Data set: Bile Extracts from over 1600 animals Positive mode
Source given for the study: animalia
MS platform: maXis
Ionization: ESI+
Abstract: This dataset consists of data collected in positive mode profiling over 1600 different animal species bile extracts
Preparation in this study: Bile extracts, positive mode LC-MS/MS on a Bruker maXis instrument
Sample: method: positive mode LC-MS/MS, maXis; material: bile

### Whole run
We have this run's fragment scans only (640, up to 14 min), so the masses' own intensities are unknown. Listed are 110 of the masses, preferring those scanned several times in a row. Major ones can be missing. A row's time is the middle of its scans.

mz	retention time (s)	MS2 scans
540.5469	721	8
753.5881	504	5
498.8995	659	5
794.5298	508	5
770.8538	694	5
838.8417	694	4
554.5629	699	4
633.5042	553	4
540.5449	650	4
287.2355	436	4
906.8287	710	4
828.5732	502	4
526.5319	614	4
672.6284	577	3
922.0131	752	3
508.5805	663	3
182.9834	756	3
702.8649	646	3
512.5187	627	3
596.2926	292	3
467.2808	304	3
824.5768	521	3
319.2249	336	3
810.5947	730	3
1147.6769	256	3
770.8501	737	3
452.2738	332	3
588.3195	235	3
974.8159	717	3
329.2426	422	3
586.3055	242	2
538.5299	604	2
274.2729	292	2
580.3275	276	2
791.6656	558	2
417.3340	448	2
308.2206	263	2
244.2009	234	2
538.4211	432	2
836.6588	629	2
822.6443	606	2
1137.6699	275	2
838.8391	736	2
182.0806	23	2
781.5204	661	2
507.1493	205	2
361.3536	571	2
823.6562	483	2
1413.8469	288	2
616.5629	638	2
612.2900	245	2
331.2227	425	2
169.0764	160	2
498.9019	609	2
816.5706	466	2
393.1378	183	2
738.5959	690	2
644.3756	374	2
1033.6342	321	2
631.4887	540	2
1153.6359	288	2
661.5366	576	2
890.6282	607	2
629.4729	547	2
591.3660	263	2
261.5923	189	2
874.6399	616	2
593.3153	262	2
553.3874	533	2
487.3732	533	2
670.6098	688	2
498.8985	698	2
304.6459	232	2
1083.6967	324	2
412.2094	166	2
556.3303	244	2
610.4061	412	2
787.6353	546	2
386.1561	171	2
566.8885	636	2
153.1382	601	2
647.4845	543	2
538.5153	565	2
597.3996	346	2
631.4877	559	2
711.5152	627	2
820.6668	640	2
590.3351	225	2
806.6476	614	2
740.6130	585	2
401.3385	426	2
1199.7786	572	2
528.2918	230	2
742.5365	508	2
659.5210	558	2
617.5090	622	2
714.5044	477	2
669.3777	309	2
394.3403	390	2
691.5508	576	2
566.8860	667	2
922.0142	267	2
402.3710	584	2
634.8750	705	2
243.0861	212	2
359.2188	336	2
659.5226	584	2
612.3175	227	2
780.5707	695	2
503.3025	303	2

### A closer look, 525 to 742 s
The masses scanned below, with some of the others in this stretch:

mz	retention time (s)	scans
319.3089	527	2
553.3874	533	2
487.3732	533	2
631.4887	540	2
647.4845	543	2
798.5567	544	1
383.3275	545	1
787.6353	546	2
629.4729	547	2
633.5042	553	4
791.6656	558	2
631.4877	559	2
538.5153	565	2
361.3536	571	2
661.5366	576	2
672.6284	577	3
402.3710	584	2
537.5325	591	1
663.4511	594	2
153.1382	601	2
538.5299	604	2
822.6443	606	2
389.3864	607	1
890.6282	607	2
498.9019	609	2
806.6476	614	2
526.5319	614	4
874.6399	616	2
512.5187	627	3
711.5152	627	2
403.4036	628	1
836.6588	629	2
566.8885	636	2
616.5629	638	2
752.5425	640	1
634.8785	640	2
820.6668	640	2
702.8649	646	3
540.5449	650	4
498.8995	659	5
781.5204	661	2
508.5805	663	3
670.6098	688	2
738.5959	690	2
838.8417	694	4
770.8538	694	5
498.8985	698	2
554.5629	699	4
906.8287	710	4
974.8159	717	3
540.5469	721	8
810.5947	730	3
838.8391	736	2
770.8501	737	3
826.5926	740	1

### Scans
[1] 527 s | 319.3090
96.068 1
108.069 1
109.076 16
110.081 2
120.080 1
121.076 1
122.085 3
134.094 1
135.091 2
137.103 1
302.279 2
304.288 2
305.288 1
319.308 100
Ion formula C21H39N2+; adduct and structure open.
Annotated peaks:
- 319.308 precursor
- 135.091 C8H11N2+
- 121.076 C7H9N2+
- 120.080 C8H10N+
- 109.076 C6H9N2+

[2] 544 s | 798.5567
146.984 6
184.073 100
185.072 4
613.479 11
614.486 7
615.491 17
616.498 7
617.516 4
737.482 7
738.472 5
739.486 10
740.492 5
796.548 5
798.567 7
Tentative composition C44H81NO9P+. A better scan would help confirm this.
Annotated peaks:
- 798.567 precursor
- 739.486 C41H72O9P+
- 146.984 C4H4O4P+

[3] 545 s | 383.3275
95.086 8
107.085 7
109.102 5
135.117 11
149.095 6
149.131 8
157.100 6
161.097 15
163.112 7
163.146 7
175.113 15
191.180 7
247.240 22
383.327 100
[M+H]+ of C27H42O; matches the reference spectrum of CC(C)CCCC(C)C1CCC2C3=CC=C4CC(=O)CCC4(C)C3CCC21C. Regioisomers cannot be ruled out by MS2.
Annotated peaks:
- 383.327 precursor
- 247.240 C18H31+
- 191.180 C14H23+
- 175.113 C12H15O+
- 163.146 C12H19+
- 163.112 C11H15O+
- 161.097 C11H13O+
- 157.100 C12H13+
- 149.131 C11H17+
- 149.095 C10H13O+
- 135.117 C10H15+
- 109.102 C8H13+
- 107.085 C8H11+
- 95.086 C7H11+

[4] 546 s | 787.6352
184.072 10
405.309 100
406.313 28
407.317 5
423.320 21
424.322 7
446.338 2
Comes out with scan 3, and together they fit one molecule, C27H42O, as [M+H]+ there and [2M+Na]+ here. So this ion is probably C54H84NaO2+.
Annotated peaks:
- 405.309 C27H42NaO+

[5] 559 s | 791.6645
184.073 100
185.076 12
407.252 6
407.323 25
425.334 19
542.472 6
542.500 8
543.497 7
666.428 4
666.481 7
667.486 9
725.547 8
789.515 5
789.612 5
Tentatively the lipid PC O-36:1 (C44H88NO7P, [M+NH4]+).

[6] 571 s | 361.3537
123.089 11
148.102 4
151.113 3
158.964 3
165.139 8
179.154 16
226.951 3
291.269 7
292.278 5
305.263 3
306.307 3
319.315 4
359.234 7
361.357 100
Tentative composition C24H45N2+. A better scan would help confirm this.

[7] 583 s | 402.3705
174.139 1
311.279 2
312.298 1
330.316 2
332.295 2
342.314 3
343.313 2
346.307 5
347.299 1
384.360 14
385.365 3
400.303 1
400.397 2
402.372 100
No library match. Candidate ion formulas, none certain: C27H48NO+, score 0.95. Top candidate: [M+H]+ of C27H47NO. If C27H48NO+: peaks explained: 384.360 C27H46N+, 346.307 C23H40NO+, 342.314 C24H40N+, 332.295 C22H38NO+, 330.316 C23H40N+. Losses from the precursor: H2O to 384.360, C4H8 to 346.307.

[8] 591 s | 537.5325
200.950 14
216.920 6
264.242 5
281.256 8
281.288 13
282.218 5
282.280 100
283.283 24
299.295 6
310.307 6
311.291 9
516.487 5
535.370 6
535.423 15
Tentatively N-[2-(hexadecanoylamino)ethyl]hexadecanamide, CCCCCCCCCCCCCCCC(=O)NCCNC(=O)CCCCCCCCCCCCCCC or a related isomer (C34H68N2O2, [M+H]+).
Annotated peaks:
- 311.291 C20H39O2+
- 310.307 C20H40NO+
- 299.295 C19H39O2+
- 282.280 C18H36NO+
- 281.256 C17H33N2O+

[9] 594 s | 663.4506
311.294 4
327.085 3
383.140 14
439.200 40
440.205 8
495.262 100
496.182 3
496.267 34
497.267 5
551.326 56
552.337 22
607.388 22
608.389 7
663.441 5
Ion formula C42H64O4P+; adduct and structure open.
Annotated peaks:
- 607.388 C38H56O4P+
- 551.326 C34H48O4P+
- 495.262 C30H40O4P+
- 439.200 C26H32O4P+
- 383.140 C22H24O4P+

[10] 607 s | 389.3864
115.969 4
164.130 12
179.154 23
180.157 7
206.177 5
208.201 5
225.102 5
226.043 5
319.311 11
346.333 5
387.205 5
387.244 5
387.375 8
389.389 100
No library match. Candidate ion formulas, none certain: C26H49N2+, score 0.44.

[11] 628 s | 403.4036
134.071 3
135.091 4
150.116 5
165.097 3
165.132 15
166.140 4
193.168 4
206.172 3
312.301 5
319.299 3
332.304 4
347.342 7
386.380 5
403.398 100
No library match. No formula scored well. Losses from the precursor: NH3 to 386.380, C4H8 to 347.342.

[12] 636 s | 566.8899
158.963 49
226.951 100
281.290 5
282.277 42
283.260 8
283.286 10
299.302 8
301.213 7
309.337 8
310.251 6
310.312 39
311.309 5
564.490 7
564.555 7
Likely salt cluster ion.

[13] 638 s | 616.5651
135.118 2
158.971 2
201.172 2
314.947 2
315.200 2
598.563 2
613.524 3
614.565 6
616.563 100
Tentative composition C40H74NO3+. A better scan would help confirm this.

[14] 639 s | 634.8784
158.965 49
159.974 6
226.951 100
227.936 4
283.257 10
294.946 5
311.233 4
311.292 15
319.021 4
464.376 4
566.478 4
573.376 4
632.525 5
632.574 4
Likely salt cluster ion.

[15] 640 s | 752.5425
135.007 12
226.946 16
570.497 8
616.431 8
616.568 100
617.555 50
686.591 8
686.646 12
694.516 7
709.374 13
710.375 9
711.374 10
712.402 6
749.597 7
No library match. Candidate ion formulas, none certain: C39H79NO10P+, score 0.16.

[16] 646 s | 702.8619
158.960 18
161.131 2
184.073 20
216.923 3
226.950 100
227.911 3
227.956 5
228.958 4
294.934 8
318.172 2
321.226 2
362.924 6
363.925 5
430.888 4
Likely salt cluster ion. A better scan would help confirm this.

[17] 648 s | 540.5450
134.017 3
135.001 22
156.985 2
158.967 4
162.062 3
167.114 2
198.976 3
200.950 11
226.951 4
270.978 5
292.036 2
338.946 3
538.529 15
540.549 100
Likely inorganic or metal-containing ion.

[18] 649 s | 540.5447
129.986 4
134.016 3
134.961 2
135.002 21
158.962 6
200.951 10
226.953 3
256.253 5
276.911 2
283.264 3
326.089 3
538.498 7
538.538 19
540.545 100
Likely inorganic or metal-containing ion. A better scan would help confirm this.

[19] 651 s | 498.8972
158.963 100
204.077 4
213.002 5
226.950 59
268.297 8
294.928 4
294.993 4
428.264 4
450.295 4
Likely salt cluster ion. A better scan would help confirm this.

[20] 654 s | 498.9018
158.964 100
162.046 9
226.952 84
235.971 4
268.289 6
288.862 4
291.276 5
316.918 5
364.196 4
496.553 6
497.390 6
Likely salt cluster ion.

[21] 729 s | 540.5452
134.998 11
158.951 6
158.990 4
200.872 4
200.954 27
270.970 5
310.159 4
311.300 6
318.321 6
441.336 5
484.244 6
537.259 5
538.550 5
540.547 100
Likely inorganic or metal-containing ion. A better scan would help confirm this.

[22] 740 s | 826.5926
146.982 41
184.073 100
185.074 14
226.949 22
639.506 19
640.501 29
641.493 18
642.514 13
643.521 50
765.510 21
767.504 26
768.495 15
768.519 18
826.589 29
Tentative composition C46H85NO9P+.
Annotated peaks:
- 826.589 precursor
- 768.519 C42H75NO9P+
- 640.501 C37H71NO5P+
- 639.506 C38H72O5P+
- 146.982 C4H4O4P+

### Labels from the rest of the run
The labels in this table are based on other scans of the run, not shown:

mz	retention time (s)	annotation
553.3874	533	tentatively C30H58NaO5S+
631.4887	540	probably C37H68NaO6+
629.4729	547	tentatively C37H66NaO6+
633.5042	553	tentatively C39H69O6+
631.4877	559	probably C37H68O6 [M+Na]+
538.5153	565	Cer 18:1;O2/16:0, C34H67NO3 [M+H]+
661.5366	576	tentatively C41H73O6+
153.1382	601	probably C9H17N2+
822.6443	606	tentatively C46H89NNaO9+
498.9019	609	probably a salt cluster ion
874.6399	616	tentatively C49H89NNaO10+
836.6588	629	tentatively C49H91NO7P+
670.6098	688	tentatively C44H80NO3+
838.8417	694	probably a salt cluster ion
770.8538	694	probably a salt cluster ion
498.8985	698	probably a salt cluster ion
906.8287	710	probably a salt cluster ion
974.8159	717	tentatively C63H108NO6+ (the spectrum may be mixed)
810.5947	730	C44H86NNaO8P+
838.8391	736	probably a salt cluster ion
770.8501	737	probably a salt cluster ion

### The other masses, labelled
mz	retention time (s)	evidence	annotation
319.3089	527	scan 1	C21H39N2+
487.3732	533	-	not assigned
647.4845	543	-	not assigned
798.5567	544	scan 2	tentatively C44H81NO9P+
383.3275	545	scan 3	putatively CC(C)CCCC(C)C1CCC2C3=CC=C4CC(=O)CCC4(C)C3CCC21C, C27H42O [M+H]+
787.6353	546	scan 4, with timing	probably [2M+Na]+ of the molecule that gives 383.3275 (C27H42O)
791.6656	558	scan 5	tentatively PC O-36:1, C44H88NO7P [M+NH4]+
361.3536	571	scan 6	tentatively C24H45N2+
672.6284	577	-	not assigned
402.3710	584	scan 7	not assigned
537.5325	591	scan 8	tentatively N-[2-(hexadecanoylamino)ethyl]hexadecanamide or an isomer, C34H68N2O2 [M+H]+, usually a lab contaminant
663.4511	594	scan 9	C42H64O4P+
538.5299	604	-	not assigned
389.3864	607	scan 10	not assigned
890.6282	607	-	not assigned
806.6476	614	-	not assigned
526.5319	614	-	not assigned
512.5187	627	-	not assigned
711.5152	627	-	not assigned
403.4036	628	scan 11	not assigned
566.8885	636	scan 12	probably a salt cluster ion
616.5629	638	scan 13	tentatively C40H74NO3+
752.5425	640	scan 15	not assigned
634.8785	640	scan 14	probably a salt cluster ion
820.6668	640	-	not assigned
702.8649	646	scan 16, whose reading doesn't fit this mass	not assigned
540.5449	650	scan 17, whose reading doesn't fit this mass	not assigned
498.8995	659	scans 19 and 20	probably a salt cluster ion
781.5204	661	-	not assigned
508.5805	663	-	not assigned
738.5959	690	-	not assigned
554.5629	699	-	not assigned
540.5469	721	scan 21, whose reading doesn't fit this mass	not assigned
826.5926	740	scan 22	tentatively C46H85NO9P+

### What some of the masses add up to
- At 545 s, 2 masses probably come from one molecule, putatively CC(C)CCCC(C)C1CCC2C3=CC=C4CC(=O)CCC4(C)C3CCC21C (C27H42O): 383.3275 [M+H]+ and 787.6353 [2M+Na]+.